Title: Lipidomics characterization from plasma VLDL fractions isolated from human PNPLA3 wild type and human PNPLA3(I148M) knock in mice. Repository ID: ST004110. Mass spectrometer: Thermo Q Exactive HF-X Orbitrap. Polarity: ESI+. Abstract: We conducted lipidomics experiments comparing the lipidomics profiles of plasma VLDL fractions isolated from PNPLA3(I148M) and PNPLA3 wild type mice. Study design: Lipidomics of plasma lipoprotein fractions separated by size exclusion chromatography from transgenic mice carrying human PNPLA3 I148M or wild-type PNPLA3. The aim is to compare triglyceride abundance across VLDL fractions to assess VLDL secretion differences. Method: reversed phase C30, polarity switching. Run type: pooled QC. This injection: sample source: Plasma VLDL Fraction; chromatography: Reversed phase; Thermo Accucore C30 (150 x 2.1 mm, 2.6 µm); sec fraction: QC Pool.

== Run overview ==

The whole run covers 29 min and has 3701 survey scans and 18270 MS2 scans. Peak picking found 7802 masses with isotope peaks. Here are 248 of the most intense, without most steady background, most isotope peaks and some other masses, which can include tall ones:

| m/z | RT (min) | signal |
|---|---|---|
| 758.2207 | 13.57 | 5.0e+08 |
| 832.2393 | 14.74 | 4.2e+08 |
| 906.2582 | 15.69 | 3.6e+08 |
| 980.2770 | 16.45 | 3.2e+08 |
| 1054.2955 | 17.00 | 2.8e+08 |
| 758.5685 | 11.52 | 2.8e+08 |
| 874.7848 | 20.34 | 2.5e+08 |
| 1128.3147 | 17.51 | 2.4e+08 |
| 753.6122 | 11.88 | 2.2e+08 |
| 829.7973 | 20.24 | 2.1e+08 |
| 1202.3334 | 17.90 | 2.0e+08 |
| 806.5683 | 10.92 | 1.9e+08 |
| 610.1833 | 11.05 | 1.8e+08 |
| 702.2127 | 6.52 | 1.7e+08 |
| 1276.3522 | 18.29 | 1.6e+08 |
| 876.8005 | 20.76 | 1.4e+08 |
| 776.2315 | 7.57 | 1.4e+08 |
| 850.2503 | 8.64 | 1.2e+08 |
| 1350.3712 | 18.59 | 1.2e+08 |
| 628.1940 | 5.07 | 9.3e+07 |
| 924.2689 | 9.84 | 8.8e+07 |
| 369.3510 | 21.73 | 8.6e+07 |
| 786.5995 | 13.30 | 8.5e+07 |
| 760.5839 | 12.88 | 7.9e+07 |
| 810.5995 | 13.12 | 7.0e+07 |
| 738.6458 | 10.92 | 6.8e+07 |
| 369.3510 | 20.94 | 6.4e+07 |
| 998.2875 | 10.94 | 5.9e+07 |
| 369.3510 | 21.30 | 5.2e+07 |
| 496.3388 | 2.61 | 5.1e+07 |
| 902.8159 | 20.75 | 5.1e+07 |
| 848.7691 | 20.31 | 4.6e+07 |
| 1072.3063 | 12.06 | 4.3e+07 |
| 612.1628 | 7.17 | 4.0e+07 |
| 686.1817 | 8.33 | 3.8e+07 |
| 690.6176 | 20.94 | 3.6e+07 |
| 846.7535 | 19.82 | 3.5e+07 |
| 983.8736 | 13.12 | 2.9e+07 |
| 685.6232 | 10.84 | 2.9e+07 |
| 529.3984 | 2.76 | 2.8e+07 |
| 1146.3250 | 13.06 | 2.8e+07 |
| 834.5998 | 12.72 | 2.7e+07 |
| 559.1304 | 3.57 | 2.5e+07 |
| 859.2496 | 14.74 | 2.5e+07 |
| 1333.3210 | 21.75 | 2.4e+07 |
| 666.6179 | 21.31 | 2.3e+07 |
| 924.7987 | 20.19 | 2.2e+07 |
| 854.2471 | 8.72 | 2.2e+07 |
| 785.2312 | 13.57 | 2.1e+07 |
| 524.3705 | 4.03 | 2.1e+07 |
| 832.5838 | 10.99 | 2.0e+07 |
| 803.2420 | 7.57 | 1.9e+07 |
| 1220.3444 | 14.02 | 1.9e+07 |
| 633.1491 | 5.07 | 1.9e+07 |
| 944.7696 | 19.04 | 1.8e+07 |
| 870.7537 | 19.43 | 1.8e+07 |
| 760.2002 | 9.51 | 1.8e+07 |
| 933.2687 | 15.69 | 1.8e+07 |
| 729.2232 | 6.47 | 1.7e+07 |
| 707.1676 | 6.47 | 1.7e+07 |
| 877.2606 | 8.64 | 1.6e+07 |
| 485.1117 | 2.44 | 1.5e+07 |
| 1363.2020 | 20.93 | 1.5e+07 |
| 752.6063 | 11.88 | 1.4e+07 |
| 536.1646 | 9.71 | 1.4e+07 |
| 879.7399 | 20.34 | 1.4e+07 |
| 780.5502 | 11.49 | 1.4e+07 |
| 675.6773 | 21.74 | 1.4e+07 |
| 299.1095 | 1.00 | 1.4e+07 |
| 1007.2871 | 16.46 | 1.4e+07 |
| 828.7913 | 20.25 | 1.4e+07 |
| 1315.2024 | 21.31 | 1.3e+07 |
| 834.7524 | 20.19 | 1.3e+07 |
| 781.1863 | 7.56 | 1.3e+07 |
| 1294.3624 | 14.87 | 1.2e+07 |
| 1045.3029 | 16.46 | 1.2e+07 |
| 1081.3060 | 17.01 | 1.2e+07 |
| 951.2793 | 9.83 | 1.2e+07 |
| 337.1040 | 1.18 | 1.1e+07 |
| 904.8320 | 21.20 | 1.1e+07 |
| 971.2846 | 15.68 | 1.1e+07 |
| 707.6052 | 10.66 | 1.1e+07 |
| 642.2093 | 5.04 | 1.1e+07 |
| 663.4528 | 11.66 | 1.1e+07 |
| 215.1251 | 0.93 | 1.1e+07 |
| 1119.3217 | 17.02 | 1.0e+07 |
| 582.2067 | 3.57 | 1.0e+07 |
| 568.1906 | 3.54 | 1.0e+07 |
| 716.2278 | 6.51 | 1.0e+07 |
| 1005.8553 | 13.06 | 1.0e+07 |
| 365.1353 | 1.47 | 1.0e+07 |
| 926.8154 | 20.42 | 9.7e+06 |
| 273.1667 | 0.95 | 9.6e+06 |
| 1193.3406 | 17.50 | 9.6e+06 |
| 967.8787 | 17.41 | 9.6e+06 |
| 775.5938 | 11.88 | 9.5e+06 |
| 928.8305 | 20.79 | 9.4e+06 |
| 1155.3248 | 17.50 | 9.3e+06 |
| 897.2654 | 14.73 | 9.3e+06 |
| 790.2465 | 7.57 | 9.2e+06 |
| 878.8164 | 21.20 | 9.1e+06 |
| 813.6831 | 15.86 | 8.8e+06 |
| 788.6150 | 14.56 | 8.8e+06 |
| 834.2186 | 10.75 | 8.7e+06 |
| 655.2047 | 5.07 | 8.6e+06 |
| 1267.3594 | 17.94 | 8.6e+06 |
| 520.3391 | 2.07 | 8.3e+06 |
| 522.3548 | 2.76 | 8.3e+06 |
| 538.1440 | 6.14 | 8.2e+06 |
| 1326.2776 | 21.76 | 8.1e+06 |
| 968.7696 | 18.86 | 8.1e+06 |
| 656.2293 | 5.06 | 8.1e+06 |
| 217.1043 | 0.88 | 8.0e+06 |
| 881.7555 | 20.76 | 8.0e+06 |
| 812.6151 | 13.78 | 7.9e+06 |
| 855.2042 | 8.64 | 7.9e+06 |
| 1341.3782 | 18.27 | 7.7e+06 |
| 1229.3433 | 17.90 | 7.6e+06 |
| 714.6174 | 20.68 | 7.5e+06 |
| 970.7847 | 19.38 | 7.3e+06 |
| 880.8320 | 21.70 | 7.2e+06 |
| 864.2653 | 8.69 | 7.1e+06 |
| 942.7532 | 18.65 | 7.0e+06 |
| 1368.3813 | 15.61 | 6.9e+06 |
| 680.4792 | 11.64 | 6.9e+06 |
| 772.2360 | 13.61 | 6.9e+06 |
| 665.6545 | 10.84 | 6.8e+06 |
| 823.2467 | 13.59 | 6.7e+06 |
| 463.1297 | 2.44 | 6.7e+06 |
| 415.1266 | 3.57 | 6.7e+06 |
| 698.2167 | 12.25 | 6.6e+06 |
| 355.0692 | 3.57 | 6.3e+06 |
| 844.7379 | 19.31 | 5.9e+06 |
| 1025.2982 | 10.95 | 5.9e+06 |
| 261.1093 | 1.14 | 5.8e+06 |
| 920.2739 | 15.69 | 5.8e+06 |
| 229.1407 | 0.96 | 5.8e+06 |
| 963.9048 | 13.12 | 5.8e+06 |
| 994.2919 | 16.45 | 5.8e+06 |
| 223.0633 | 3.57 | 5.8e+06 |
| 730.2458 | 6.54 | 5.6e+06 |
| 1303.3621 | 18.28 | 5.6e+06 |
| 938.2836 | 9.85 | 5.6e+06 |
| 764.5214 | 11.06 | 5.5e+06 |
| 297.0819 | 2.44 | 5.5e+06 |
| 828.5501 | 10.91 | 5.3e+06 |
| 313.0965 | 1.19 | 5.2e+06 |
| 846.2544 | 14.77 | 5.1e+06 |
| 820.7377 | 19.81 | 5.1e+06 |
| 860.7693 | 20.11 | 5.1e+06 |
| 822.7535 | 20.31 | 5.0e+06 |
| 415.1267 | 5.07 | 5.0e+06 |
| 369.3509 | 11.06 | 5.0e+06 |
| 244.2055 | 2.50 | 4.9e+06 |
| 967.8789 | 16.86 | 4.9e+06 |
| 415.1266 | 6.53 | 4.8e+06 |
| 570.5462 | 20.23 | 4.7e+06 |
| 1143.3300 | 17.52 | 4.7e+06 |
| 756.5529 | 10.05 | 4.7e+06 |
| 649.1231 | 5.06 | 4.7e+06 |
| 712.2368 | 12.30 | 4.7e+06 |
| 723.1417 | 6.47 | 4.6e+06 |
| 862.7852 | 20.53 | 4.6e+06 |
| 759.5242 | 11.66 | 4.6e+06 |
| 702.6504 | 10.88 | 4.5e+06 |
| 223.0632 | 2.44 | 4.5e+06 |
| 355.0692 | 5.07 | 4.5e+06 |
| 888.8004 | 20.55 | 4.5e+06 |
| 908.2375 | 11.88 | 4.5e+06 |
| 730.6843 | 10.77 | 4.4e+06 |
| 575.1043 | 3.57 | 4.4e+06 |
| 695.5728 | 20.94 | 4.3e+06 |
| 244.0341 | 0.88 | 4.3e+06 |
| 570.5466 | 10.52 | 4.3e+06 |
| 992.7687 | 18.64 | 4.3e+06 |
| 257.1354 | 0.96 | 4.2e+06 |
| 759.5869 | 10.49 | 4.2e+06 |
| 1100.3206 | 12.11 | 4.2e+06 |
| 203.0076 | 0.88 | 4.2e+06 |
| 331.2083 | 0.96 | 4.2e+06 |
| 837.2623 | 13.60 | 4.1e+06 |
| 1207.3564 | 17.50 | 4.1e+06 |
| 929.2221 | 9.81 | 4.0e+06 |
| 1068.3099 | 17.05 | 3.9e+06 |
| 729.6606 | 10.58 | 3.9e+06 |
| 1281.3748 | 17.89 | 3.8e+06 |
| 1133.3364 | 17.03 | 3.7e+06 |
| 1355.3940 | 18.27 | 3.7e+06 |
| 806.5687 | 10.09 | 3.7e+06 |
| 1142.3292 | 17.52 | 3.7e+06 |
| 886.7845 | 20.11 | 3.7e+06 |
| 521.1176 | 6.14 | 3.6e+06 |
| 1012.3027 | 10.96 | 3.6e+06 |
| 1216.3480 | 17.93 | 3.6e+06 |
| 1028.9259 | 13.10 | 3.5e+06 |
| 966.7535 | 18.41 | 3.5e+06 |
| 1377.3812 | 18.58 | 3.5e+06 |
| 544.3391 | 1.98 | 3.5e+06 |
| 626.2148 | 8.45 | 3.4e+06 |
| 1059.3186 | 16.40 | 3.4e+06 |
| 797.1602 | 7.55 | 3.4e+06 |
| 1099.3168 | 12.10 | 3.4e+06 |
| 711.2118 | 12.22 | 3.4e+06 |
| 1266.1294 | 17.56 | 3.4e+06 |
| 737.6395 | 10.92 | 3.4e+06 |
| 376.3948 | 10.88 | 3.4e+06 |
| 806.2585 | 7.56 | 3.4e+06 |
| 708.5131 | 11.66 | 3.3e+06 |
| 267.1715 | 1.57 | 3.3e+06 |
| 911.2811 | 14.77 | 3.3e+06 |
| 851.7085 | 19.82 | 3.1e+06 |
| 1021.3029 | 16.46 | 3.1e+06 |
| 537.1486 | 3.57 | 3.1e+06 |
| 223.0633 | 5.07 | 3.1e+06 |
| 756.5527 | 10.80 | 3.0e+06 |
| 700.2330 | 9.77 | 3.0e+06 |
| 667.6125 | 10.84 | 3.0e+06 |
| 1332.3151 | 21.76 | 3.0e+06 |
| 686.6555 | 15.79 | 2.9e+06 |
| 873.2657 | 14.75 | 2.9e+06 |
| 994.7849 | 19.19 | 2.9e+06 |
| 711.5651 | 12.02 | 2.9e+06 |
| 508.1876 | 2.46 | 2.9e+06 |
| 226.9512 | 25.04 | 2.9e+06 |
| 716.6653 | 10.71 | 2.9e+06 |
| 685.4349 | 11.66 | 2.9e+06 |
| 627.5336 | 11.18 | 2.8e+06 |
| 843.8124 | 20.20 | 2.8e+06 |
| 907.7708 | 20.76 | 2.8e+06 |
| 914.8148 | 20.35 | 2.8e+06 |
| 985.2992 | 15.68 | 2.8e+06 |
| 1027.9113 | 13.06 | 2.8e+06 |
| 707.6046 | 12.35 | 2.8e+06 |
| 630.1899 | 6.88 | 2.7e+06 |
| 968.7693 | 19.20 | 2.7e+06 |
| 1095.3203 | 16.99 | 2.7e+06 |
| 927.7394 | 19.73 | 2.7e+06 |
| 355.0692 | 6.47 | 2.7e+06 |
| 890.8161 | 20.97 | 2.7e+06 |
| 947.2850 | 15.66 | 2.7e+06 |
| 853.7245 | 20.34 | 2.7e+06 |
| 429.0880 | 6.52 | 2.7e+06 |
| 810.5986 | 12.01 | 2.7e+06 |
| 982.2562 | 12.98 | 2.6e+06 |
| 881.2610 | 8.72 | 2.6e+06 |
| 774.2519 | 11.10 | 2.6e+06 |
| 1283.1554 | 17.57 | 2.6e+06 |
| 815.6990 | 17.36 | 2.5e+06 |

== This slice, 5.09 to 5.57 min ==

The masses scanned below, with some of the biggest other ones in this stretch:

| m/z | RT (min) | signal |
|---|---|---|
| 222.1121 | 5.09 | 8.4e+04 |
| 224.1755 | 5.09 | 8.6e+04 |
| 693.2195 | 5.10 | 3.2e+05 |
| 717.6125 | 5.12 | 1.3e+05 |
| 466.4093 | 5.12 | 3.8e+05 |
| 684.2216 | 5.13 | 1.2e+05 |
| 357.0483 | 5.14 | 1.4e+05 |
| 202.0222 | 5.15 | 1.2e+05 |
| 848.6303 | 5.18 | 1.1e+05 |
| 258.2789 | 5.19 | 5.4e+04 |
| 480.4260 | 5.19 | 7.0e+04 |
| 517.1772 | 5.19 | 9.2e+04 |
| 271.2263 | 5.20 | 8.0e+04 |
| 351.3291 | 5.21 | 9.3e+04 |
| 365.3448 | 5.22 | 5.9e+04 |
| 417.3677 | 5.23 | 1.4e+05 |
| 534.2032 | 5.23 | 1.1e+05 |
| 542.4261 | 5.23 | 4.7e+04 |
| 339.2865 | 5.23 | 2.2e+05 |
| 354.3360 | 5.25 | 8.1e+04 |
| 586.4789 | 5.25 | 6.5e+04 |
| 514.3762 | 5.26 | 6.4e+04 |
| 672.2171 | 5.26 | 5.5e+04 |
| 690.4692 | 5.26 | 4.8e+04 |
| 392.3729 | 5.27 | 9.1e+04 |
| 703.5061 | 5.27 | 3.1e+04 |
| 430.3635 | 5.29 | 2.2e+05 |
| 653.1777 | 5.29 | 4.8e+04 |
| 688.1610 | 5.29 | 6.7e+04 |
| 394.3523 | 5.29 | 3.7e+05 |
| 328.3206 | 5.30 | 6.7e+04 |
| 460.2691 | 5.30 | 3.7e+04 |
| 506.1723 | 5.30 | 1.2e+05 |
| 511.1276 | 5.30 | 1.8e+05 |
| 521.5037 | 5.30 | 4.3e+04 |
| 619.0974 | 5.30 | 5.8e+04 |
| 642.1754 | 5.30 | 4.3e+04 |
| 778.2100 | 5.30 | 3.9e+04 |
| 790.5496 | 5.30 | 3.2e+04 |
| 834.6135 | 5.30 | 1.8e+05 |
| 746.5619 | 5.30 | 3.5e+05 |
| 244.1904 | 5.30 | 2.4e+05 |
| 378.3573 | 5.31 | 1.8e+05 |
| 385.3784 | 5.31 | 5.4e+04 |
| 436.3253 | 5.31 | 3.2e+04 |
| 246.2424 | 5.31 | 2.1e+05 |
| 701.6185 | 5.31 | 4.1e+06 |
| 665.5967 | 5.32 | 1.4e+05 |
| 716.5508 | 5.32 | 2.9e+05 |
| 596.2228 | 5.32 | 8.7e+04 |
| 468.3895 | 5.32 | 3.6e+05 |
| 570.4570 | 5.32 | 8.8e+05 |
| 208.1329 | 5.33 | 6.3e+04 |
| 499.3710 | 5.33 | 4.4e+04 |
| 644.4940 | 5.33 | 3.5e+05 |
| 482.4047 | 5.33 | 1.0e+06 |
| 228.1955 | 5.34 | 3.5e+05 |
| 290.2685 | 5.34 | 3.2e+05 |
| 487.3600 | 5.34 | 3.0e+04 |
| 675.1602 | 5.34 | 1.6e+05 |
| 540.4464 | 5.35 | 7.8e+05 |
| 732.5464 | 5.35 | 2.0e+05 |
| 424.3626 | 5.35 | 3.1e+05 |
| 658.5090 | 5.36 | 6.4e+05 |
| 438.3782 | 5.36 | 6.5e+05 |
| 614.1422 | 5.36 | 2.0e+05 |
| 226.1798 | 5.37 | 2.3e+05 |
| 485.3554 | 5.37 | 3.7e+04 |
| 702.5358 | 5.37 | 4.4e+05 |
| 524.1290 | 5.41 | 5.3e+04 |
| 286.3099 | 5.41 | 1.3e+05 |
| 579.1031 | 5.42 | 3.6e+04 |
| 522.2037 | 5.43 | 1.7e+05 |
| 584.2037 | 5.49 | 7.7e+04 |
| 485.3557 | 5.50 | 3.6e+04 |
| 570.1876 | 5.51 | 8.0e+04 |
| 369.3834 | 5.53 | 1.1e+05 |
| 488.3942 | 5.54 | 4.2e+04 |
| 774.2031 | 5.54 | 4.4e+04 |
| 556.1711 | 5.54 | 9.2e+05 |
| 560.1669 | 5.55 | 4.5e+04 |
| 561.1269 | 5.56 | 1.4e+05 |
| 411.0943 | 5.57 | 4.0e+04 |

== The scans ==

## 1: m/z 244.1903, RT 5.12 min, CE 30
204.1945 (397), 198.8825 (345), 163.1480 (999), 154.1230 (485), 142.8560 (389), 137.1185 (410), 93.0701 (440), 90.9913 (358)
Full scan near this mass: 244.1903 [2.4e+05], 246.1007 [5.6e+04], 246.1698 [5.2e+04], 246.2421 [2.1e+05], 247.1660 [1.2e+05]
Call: Ion formula probably C13H26NO3+. Estimated probability 0.66.
Peak formulas, by exact mass: 163.1480 C12H19+; 154.1230 C9H16NO+ (C4H10O2 lost); 93.0701 C7H9+

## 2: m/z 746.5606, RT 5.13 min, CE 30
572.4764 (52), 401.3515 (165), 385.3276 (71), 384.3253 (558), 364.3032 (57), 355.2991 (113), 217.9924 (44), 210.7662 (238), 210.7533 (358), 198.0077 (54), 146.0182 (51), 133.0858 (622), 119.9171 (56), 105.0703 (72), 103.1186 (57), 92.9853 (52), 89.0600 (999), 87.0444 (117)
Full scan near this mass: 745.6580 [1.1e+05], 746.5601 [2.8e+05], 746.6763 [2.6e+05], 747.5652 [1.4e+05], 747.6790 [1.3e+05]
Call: Ion formula probably C37H80NO13+. Estimated probability 0.88. Likely class: Organooxygen compounds. This scan alone may not settle the call.
Peak formulas, by exact mass: 384.3253 C26H42NO+; 355.2991 C25H39O+; 133.0858 C6H13O3+; 105.0703 C8H9+; 89.0600 C4H9O2+; 87.0444 C4H7O2+

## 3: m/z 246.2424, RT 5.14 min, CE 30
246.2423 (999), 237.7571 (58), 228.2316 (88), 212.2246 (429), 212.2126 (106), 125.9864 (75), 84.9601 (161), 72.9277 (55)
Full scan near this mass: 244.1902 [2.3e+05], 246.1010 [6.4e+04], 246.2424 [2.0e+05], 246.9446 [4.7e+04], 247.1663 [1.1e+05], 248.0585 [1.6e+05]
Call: Ion formula probably C14H32NO2+.

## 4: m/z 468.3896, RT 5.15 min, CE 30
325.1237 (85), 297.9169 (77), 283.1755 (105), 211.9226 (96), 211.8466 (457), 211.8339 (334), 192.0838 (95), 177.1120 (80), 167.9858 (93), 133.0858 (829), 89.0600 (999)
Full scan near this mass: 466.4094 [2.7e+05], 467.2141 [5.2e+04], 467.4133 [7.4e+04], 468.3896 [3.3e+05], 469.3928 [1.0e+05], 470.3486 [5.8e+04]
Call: Ion formula probably C24H54NO7+. This scan alone may not settle the call. Estimated probability 0.73.
Possible structures for C24H50O7 [M+NH4]+ (probability): 0.22 Hexaethylene glycol monododecyl ether, CCCCCCCCCCCCOCCOCCOCCOCCOCCOCCO; 0.78 not listed
Peak formulas, by exact mass: 283.1755 C12H27O7+ (C12H27N lost)

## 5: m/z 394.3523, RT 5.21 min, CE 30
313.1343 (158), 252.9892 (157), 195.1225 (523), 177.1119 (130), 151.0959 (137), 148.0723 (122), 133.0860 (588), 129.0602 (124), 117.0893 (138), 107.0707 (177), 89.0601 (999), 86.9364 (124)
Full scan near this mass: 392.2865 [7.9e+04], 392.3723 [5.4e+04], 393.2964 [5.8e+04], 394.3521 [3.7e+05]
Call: Likely formula C21H44O5 ([M+NH4]+, ion C21H48NO5+). Estimated probability 0.95. Likely class: Organooxygen compounds.
Possible structures for C21H44O5 [M+NH4]+ (probability): 0.09 2-[2-[2-(2-tridecoxyethoxy)ethoxy]ethoxy]ethanol, CCCCCCCCCCCCCOCCOCCOCCOCCO; 0.06 2-[2-[2-(2-tridecan-7-yloxyethoxy)ethoxy]ethoxy]ethanol, CCCCCCC(CCCCCC)OCCOCCOCCOCCO; 0.04 CCCCCCCCCCCC(C)OCCOCCOCCOCCO (in silico); 0.81 not listed
Peak formulas, by exact mass: 195.1225 C8H19O5+ (C13H29N lost); 151.0959 C6H15O4+; 107.0707 C4H11O3+

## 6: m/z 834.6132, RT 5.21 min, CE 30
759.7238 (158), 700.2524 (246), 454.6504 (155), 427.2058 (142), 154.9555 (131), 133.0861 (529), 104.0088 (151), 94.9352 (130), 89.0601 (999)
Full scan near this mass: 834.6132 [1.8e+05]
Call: By mass alone: 133.0861 C6H13O3+, 89.0601 C4H9O2+.

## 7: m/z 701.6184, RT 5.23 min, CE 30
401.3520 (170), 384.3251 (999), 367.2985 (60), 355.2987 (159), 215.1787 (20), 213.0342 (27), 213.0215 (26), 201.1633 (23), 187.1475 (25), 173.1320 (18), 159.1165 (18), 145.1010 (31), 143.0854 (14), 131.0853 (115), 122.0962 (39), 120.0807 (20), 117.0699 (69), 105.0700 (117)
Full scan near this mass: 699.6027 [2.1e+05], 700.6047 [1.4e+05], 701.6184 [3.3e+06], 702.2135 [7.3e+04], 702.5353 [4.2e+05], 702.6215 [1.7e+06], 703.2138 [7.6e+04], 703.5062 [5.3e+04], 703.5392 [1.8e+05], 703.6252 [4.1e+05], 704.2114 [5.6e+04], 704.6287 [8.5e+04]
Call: Ion formula probably C44H81N2O4+.

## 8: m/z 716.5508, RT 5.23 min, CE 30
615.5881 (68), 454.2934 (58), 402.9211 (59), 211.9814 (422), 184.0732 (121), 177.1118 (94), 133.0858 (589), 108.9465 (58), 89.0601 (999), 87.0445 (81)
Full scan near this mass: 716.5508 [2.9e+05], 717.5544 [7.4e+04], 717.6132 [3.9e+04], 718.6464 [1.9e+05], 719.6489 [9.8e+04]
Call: [M+NH4]+ of C36H74O12; a weak lead is CCCCCCCCCCCCCCOCCOCCOCCOCCOCCOCCOCCOCCOCCOCCOCCO or something close to it. Estimated probability 0.51. Likely class: Organooxygen compounds.
Possible structures for C36H74O12 [M+NH4]+ (probability): 0.36 CCCCCCCCCCCCCCOCCOCCOCCOCCOCCOCCOCCOCCOCCOCCOCCO; 0.64 not listed
Peak formulas, by exact mass: 177.1118 C8H17O4+; 133.0858 C6H13O3+; 89.0601 C4H9O2+; 87.0445 C4H7O2+

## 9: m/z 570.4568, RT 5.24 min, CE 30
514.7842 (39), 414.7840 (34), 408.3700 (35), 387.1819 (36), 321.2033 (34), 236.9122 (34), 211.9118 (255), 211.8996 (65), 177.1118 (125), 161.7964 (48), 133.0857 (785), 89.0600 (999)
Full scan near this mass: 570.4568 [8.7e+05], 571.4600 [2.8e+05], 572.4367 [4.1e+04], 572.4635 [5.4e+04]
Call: Likely formula C29H60O9 ([M+NH4]+, ion C29H64NO9+). Estimated probability 0.92. Likely class: Organooxygen compounds.
Possible structures for C29H60O9 [M+NH4]+ (probability): 0.26 CCCCCCCCCCCC(C)OCCOCCOCCOCCOCCOCCOCCOCCO; 0.14 CCCCCCCCCCCCCOCCOCCOCCOCCOCCOCCOCCOCCO; 0.04 CCCCCCCCCCC(CC)OCCOCCOCCOCCOCCOCCOCCOCCO (in silico); 0.03 CCCCCCC(CCCCCC)OCCOCCOCCOCCOCCOCCOCCOCCO (in silico); 0.53 not listed
Peak formulas, by exact mass: 177.1118 C8H17O4+; 133.0857 C6H13O3+; 89.0600 C4H9O2+

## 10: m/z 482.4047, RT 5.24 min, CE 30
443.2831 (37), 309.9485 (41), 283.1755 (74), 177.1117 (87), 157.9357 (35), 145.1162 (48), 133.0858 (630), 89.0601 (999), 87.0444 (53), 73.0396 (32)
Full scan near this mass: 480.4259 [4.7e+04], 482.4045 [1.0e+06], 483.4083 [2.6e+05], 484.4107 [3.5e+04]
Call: Likely formula C25H52O7 ([M+NH4]+, ion C25H56NO7+). Estimated probability 0.87. Likely class: Organooxygen compounds.
Possible structures for C25H52O7 [M+NH4]+ (probability): 0.27 CCCCCCCCCCCCCOCCOCCOCCOCCOCCOCCO; 0.08 CCCCCCCCCCCC(C)OCCOCCOCCOCCOCCOCCO (in silico); 0.65 not listed
Peak formulas, by exact mass: 283.1755 C12H27O7+ (C13H29N lost); 87.0444 C4H7O2+

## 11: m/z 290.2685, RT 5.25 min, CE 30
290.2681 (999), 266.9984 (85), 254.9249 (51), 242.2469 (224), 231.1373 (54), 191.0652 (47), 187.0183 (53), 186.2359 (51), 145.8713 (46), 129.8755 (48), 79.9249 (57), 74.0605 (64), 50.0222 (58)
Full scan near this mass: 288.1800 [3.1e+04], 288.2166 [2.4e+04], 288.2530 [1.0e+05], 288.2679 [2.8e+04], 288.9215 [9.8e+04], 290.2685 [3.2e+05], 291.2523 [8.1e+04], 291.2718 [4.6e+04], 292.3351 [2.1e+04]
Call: Ion formula probably C16H36NO3+.

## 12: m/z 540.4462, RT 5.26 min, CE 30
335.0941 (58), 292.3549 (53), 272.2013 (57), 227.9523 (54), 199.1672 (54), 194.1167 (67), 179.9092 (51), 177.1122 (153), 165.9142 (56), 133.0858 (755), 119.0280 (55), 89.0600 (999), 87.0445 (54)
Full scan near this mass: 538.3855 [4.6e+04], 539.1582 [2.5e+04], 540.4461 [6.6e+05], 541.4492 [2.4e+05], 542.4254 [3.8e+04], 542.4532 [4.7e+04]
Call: [M+NH4]+ of C28H58O8; a weak lead is CCCCCCCCCCCCCCOCCOCCOCCOCCOCCOCCOCCO or something close to it. Estimated probability 0.52. Likely class: Organooxygen compounds.
Possible structures for C28H58O8 [M+NH4]+ (probability): 0.34 CCCCCCCCCCCCCCOCCOCCOCCOCCOCCOCCOCCO; 0.66 not listed
Peak formulas, by exact mass: 272.2013 C18H26NO+; 87.0445 C4H7O2+

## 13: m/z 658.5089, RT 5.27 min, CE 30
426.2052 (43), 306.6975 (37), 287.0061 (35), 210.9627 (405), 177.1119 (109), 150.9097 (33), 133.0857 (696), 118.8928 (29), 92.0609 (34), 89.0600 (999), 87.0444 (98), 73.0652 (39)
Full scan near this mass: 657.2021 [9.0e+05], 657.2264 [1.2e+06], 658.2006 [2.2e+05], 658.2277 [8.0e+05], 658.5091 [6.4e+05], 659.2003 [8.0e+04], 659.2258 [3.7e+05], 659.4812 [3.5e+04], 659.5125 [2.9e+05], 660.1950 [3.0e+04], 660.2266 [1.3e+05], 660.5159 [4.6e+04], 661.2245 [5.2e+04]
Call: Likely formula C33H68O11 ([M+NH4]+, ion C33H72NO11+). Estimated probability 0.76. Likely class: Organooxygen compounds. The spectrum may be mixed.
Possible structures for C33H68O11 [M+NH4]+ (probability): 0.15 C13-Alcohol-10-ethoxylate, CCCCCCCCCCCCCOCCOCCOCCOCCOCCOCCOCCOCCOCCOCCO; 0.15 CCCCCCCCCCCC(C)OCCOCCOCCOCCOCCOCCOCCOCCOCCOCCO; 0.05 CC(C)CCCCCCCCCCOCCOCCOCCOCCOCCOCCOCCOCCOCCOCCO; 0.65 not listed
Peak formulas, by exact mass: 177.1119 C8H17O4+; 133.0857 C6H13O3+; 89.0600 C4H9O2+; 87.0444 C4H7O2+

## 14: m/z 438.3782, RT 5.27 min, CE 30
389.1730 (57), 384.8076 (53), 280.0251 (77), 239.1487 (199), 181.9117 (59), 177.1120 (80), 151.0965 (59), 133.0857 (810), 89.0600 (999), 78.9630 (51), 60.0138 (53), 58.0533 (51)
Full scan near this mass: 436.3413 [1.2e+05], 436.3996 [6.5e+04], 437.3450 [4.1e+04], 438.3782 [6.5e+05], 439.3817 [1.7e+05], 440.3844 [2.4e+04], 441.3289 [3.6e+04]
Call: Likely formula C23H48O6 ([M+NH4]+, ion C23H52NO6+). Estimated probability 0.87. Likely class: Organooxygen compounds.
Possible structures for C23H48O6 [M+NH4]+ (probability): 0.13 2-[2-[2-[2-(2-tridecoxyethoxy)ethoxy]ethoxy]ethoxy]ethanol, CCCCCCCCCCCCCOCCOCCOCCOCCOCCO; 0.08 CCCCCCCCCCCC(C)OCCOCCOCCOCCOCCO (in silico); 0.03 CCCCCCCC(CCCCC)OCCOCCOCCOCCOCCO; 0.76 not listed
Peak formulas, by exact mass: 239.1487 C10H23O6+ (C13H29N lost); 151.0965 C6H15O4+

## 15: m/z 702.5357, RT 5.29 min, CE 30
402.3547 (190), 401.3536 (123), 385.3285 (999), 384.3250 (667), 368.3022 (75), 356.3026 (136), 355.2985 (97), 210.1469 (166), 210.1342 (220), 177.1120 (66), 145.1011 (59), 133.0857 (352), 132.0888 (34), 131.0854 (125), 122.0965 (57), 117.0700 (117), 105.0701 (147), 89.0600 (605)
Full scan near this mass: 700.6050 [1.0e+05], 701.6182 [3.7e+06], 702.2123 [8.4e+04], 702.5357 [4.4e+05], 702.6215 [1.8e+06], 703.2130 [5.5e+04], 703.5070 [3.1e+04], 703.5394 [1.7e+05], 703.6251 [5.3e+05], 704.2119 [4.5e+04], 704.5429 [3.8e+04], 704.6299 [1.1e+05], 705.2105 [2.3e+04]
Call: Ion formula probably C35H76NO12+. This spectrum alone may not be enough to confirm it. Estimated probability 0.76. The spectrum may be mixed.
Peak formulas, by exact mass: 210.1342 C8H20NO5+; 177.1120 C8H17O4+; 145.1011 C11H13+; 133.0857 C6H13O3+; 131.0854 C10H11+; 117.0700 C9H9+; 105.0701 C8H9+; 89.0600 C4H9O2+

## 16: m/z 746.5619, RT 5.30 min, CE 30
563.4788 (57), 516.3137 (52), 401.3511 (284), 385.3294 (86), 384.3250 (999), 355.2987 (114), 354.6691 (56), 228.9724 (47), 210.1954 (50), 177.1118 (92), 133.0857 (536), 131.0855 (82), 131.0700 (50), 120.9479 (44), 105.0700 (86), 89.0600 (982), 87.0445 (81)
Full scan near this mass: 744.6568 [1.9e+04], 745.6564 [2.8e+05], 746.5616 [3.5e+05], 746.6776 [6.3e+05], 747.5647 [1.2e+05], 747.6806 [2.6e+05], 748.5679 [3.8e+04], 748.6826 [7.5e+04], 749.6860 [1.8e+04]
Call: Ion formula probably C37H80NO13+. This spectrum alone may not be enough to confirm it. Estimated probability 0.72. The spectrum may be mixed.
Peak formulas, by exact mass: 177.1118 C8H17O4+; 133.0857 C6H13O3+; 131.0855 C10H11+; 131.0700 C6H11O3+; 105.0700 C8H9+; 89.0600 C4H9O2+; 87.0445 C4H7O2+

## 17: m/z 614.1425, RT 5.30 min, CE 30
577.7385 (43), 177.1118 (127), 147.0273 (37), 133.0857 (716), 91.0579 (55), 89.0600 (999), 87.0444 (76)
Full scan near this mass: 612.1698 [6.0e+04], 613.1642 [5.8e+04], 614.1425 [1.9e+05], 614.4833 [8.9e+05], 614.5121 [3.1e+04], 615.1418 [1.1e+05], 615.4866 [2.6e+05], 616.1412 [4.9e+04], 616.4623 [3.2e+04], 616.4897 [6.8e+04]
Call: By mass alone: 133.0857 C6H13O3+, 89.0600 C4H9O2+, 87.0444 C4H7O2+. The spectrum may be mixed.

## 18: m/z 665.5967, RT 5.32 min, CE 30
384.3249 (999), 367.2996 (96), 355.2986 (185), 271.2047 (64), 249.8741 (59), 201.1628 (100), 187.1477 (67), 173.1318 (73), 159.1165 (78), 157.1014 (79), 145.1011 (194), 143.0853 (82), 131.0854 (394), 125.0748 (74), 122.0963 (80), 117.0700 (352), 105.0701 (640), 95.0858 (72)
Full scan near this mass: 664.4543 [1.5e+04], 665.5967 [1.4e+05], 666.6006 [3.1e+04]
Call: Ion formula probably C44H77N2O2+. Estimated probability 0.53.
Possible structures for C44H76N2O2 [M+H]+ (probability): 0.11 CCCCCCCCC=CCCCCCCCC(=O)NCc1cccc(CNC(=O)CCCCCCCC=CCCCCCCCC)c1; 0.05 CCCCCCCCC=CCCCCCCCC(=O)NCc1ccc(CNC(=O)CCCCCCCC=CCCCCCCCC)cc1; 0.84 not listed
Peak formulas, by exact mass: 367.2996 C26H39O+; 187.1477 C14H19+; 173.1318 C13H17+; 159.1165 C12H15+; 157.1014 C12H13+; 145.1011 C11H13+; 143.0853 C11H11+; 131.0854 C10H11+; 122.0963 C8H12N+; 117.0700 C9H9+; 105.0701 C8H9+; 95.0858 C7H11+

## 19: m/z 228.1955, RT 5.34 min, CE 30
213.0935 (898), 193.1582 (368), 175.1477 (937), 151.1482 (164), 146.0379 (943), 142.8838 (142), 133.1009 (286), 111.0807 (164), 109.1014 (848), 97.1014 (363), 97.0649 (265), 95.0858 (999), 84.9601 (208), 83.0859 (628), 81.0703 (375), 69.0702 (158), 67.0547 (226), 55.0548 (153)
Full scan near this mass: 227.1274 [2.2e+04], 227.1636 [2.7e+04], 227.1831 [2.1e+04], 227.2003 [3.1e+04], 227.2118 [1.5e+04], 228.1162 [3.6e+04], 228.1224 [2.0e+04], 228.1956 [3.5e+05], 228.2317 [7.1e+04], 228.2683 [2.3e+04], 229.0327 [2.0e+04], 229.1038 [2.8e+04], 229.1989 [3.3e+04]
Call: The ion is C13H26NO2+. Estimated probability 1.00.
Peak formulas, by exact mass: 193.1582 C13H21O+ (H2O + NH3 lost); 175.1477 C13H19+ (2 H2O + NH3 lost); 151.1482 C11H19+ (C2H7NO2 lost); 133.1009 C10H13+; 111.0807 C7H11O+ (C6H15NO lost); 109.1014 C8H13+ (C5H13NO2 lost); 97.1014 C7H13+ (C6H13NO2 lost); 97.0649 C6H9O+ (C7H17NO lost); 95.0858 C7H11+ (C6H15NO2 lost); 83.0859 C6H11+ (C7H15NO2 lost); 81.0703 C6H9+ (C7H17NO2 lost); 69.0702 C5H9+ (C8H17NO2 lost); 67.0547 C5H7+ (C8H19NO2 lost); 55.0548 C4H7+ (C9H19NO2 lost)

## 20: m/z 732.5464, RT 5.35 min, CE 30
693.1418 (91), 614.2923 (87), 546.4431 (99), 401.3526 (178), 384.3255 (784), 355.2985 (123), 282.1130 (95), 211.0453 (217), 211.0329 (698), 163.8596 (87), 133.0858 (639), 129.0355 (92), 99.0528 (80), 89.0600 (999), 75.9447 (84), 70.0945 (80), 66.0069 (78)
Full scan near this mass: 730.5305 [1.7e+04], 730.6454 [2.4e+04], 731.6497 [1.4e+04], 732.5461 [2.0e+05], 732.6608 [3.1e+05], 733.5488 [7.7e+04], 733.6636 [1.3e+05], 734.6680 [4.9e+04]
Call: Ion formula probably C36H78NO13+. This scan alone may not settle the call. Estimated probability 0.73. The spectrum may be mixed.
Peak formulas, by exact mass: 384.3255 C26H42NO+; 211.0453 C6H11O8+; 133.0858 C6H13O3+; 89.0600 C4H9O2+

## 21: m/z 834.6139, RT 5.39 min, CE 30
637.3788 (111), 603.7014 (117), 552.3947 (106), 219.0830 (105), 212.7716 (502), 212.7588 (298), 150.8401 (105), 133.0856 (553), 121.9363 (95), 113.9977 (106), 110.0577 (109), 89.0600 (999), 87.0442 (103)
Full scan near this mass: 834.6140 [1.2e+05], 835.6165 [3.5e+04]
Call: By mass alone: 133.0856 C6H13O3+, 89.0600 C4H9O2+, 87.0442 C4H7O2+.

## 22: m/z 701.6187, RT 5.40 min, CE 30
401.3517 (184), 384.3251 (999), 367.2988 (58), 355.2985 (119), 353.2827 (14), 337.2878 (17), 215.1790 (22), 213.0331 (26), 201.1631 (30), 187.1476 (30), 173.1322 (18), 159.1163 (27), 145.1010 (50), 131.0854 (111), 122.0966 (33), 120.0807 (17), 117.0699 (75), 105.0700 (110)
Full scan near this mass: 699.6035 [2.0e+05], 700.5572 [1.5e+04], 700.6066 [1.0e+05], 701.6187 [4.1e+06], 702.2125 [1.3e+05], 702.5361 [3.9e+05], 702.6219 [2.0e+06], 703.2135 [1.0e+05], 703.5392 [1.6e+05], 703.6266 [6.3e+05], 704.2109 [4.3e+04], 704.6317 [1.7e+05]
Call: Ion formula probably C44H81N2O4+.

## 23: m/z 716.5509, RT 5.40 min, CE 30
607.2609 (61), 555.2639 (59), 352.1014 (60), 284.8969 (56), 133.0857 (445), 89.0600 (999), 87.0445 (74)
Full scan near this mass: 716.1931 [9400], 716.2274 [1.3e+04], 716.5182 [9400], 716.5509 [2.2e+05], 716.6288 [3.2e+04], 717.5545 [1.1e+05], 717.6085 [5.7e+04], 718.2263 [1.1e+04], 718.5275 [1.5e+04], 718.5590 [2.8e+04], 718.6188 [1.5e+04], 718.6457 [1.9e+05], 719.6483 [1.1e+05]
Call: Likely formula C36H74O12 ([M+NH4]+, ion C36H78NO12+). Estimated probability 0.73. Likely class: Organooxygen compounds.
Possible structures for C36H74O12 [M+NH4]+ (probability): 0.27 CCCCCCCCCCCCCCOCCOCCOCCOCCOCCOCCOCCOCCOCCOCCOCCO; 0.73 not listed
Peak formulas, by exact mass: 133.0857 C6H13O3+; 89.0600 C4H9O2+; 87.0445 C4H7O2+

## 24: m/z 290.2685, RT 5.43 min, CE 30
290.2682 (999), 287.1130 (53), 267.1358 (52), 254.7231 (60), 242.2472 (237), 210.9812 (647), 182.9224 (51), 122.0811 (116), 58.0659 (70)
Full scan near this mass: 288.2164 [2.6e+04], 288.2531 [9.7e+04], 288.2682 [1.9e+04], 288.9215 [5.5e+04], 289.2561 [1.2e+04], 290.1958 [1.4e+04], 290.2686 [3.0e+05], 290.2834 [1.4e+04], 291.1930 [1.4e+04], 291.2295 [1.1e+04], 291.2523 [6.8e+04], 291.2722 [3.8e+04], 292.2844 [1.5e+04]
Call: Ion formula probably C16H36NO3+.

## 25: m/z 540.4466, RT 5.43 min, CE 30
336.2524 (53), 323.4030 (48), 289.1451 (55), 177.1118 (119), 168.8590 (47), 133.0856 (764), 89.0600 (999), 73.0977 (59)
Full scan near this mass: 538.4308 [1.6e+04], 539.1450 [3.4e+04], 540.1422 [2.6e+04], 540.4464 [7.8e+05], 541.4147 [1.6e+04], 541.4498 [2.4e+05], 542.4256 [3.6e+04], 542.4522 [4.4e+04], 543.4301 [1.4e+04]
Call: [M+NH4]+ of C28H58O8; a weak lead is CCCCCCCCCCCCCCOCCOCCOCCOCCOCCOCCOCCO or something close to it. Estimated probability 0.52. Likely class: Organooxygen compounds.
Possible structures for C28H58O8 [M+NH4]+ (probability): 0.35 CCCCCCCCCCCCCCOCCOCCOCCOCCOCCOCCOCCO; 0.65 not listed

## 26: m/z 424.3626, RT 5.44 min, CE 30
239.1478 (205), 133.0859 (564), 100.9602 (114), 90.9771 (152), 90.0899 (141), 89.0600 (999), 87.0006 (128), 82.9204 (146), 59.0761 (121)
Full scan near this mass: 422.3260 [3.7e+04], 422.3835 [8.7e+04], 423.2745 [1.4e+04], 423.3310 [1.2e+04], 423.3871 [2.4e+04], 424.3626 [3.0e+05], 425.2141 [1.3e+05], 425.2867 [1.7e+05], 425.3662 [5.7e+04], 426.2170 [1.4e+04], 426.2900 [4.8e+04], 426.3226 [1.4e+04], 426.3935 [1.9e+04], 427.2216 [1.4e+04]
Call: Ion formula probably C22H50NO6+. This spectrum alone may not be enough to confirm it. Estimated probability 0.77.
Possible structures for C22H46O6 [M+NH4]+ (probability): 0.18 Laureth-5, CCCCCCCCCCCCOCCOCCOCCOCCOCCO; 0.14 CCCCCCCCCCC(C)OCCOCCOCCOCCOCCO; 0.07 CCCCCCCCCC(CC)OCCOCCOCCOCCOCCO; 0.61 not listed

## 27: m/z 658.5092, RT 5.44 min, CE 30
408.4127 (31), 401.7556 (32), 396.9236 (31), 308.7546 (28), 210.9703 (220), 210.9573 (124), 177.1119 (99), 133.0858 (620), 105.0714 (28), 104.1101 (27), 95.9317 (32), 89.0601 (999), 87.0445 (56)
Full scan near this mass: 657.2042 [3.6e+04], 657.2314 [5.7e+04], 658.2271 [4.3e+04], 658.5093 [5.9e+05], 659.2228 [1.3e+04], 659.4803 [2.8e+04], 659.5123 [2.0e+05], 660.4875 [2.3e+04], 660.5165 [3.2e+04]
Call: Likely formula C33H68O11 ([M+NH4]+, ion C33H72NO11+). Estimated probability 0.76. Likely class: Organooxygen compounds.
Possible structures for C33H68O11 [M+NH4]+ (probability): 0.15 C13-Alcohol-10-ethoxylate, CCCCCCCCCCCCCOCCOCCOCCOCCOCCOCCOCCOCCOCCOCCO; 0.15 CCCCCCCCCCCC(C)OCCOCCOCCOCCOCCOCCOCCOCCOCCOCCO; 0.05 CC(C)CCCCCCCCCCOCCOCCOCCOCCOCCOCCOCCOCCOCCOCCO; 0.65 not listed
Peak formulas, by exact mass: 177.1119 C8H17O4+; 133.0858 C6H13O3+; 89.0601 C4H9O2+; 87.0445 C4H7O2+

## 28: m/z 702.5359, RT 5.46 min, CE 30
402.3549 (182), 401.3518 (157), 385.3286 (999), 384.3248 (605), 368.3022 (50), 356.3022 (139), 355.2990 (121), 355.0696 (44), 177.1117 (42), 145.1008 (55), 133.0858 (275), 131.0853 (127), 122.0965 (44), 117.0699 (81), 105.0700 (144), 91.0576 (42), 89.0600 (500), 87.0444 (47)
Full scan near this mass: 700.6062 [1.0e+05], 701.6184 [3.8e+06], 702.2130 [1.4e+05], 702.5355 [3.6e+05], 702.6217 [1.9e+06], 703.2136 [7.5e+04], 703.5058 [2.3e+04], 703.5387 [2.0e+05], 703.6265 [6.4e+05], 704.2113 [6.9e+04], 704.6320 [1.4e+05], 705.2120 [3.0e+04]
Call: Ion formula probably C35H76NO12+. This spectrum alone may not be enough to confirm it. Estimated probability 0.73. The spectrum may be mixed.
Possible structures for C35H72O12 [M+NH4]+ (probability): 0.24 CCCCCCCCCCCCCOCCOCCOCCOCCOCCOCCOCCOCCOCCOCCOCCO; 0.04 CC(C)CCCCCCCCCCOCCOCCOCCOCCOCCOCCOCCOCCOCCOCCOCCO; 0.72 not listed
Peak formulas, by exact mass: 355.2990 C25H39O+; 177.1117 C8H17O4+; 145.1008 C11H13+; 133.0858 C6H13O3+; 131.0853 C10H11+; 117.0699 C9H9+; 105.0700 C8H9+; 89.0600 C4H9O2+; 87.0444 C4H7O2+

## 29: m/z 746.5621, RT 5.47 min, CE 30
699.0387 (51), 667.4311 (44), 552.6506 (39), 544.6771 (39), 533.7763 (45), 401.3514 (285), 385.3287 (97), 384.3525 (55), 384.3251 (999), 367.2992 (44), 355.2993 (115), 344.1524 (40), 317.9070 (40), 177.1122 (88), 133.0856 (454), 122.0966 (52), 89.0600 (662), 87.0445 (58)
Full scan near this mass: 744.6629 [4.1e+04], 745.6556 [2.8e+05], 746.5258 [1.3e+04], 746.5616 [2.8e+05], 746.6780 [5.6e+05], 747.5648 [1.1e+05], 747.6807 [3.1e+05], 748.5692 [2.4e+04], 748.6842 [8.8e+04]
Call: Ion formula probably C37H80NO13+. This spectrum alone may not be enough to confirm it. Estimated probability 0.72. The spectrum may be mixed.
Peak formulas, by exact mass: 367.2992 C26H39O+; 355.2993 C25H39O+; 177.1122 C8H17O4+; 133.0856 C6H13O3+; 89.0600 C4H9O2+; 87.0445 C4H7O2+

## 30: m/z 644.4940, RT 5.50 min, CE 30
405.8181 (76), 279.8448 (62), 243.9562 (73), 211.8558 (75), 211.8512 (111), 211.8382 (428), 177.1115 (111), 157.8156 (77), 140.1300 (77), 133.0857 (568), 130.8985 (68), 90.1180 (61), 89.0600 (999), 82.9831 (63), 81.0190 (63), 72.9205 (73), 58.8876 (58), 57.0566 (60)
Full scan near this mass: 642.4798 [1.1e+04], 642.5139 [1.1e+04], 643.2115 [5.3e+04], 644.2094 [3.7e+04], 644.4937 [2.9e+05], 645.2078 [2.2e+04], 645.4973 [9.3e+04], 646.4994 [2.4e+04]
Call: Likely CCCCCCCCCCCCOCCOCCOCCOCCOCCOCCOCCOCCOCCOCCO or a close isomer (C32H66O11, [M+NH4]+). Estimated probability 0.72. Likely class: Organooxygen compounds.
Peak formulas, by exact mass: 177.1115 C8H17O4+; 133.0857 C6H13O3+; 89.0600 C4H9O2+

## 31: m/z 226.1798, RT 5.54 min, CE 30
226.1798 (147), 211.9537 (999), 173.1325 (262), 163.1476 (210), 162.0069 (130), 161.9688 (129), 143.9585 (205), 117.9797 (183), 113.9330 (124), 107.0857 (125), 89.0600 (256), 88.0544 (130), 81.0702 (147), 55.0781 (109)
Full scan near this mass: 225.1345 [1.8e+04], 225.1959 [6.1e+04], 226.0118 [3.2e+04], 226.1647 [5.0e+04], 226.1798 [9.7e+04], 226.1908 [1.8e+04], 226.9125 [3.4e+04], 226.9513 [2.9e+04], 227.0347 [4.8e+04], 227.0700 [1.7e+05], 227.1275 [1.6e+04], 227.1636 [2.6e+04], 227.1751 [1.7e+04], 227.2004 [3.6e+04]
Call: Ion formula probably C13H24NO2+. This ion alone may not settle the call. Much of the strong signal is not assigned to this ion. The spectrum may be mixed.

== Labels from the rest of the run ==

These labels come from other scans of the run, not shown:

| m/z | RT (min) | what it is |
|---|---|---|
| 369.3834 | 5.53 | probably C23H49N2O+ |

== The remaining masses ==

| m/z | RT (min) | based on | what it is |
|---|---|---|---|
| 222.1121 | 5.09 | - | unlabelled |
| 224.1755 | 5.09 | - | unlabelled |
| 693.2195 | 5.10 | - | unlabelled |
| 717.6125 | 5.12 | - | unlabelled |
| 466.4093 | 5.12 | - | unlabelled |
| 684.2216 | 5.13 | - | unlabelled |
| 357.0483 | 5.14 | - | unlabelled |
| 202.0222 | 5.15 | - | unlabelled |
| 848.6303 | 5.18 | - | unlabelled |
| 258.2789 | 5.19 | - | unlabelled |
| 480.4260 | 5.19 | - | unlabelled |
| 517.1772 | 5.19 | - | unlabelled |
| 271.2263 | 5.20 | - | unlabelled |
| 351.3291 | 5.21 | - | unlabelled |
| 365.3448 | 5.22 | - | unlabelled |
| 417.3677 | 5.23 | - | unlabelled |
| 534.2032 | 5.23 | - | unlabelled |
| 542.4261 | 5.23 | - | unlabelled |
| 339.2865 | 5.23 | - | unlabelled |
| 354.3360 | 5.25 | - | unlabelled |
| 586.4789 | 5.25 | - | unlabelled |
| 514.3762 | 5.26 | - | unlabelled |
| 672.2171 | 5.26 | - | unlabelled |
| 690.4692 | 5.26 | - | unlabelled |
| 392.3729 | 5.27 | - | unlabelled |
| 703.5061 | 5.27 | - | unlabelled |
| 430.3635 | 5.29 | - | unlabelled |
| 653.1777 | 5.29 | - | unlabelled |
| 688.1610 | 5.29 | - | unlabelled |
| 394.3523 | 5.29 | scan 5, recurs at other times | probably C21H44O5 [M+NH4]+ (perhaps background, or a peak's tail) |
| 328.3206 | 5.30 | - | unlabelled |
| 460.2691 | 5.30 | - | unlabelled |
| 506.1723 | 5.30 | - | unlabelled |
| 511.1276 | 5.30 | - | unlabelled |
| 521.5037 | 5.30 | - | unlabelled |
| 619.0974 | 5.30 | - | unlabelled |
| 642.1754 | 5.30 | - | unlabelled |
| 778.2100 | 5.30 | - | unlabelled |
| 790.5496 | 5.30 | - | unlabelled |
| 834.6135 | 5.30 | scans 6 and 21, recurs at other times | unlabelled (perhaps background, or a peak's tail) |
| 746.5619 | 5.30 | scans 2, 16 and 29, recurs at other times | tentatively C37H80NO13+ (perhaps background, or a peak's tail) |
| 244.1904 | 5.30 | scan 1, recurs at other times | tentatively C13H26NO3+ (perhaps background, or a peak's tail) |
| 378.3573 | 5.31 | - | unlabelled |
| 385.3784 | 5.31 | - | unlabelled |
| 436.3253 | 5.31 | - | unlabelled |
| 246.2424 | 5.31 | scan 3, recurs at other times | tentatively C14H32NO2+ (perhaps background, or a peak's tail) |
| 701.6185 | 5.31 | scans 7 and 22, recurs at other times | tentatively C44H81N2O4+ (perhaps background, or a peak's tail) |
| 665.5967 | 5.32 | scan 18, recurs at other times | tentatively C44H77N2O2+ (perhaps background, or a peak's tail) |
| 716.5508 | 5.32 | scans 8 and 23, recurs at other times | tentatively CCCCCCCCCCCCCCOCCOCCOCCOCCOCCOCCOCCOCCOCCOCCOCCO or an isomer, C36H74O12 [M+NH4]+, usually a lab contaminant (perhaps background, or a peak's tail) |
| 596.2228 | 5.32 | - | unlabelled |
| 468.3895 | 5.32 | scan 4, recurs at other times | tentatively C24H54NO7+ (perhaps background, or a peak's tail) |
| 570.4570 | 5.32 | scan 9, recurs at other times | probably C29H60O9 [M+NH4]+ (perhaps background, or a peak's tail) |
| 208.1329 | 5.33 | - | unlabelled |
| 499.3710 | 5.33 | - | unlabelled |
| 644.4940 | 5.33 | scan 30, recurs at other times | likely CCCCCCCCCCCCOCCOCCOCCOCCOCCOCCOCCOCCOCCOCCO or an isomer, C32H66O11 [M+NH4]+, usually a lab contaminant (perhaps background, or a peak's tail) |
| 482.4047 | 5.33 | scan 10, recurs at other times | probably C25H52O7 [M+NH4]+ (perhaps background, or a peak's tail) |
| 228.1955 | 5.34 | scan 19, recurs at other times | C13H26NO2+ (perhaps background, or a peak's tail) |
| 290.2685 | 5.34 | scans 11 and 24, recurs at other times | tentatively C16H36NO3+ (perhaps background, or a peak's tail) |
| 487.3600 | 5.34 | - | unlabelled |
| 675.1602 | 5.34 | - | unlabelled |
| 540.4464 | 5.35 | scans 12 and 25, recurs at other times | tentatively CCCCCCCCCCCCCCOCCOCCOCCOCCOCCOCCOCCO or an isomer, C28H58O8 [M+NH4]+, usually a lab contaminant (perhaps background, or a peak's tail) |
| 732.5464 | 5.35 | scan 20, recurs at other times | tentatively C36H78NO13+ (the spectrum may be mixed) (perhaps background, or a peak's tail) |
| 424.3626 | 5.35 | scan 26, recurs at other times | tentatively C22H50NO6+ (perhaps background, or a peak's tail) |
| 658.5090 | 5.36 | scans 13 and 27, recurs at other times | probably C33H68O11 [M+NH4]+ (the spectrum may be mixed) (perhaps background, or a peak's tail) |
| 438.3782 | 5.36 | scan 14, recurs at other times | probably C23H48O6 [M+NH4]+ (perhaps background, or a peak's tail) |
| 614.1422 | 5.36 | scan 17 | unlabelled |
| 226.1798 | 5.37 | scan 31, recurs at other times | tentatively C13H24NO2+ (the spectrum may be mixed) (perhaps background, or a peak's tail) |
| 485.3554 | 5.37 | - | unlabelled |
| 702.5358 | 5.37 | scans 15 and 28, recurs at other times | tentatively C35H76NO12+ (the spectrum may be mixed) (perhaps background, or a peak's tail) |
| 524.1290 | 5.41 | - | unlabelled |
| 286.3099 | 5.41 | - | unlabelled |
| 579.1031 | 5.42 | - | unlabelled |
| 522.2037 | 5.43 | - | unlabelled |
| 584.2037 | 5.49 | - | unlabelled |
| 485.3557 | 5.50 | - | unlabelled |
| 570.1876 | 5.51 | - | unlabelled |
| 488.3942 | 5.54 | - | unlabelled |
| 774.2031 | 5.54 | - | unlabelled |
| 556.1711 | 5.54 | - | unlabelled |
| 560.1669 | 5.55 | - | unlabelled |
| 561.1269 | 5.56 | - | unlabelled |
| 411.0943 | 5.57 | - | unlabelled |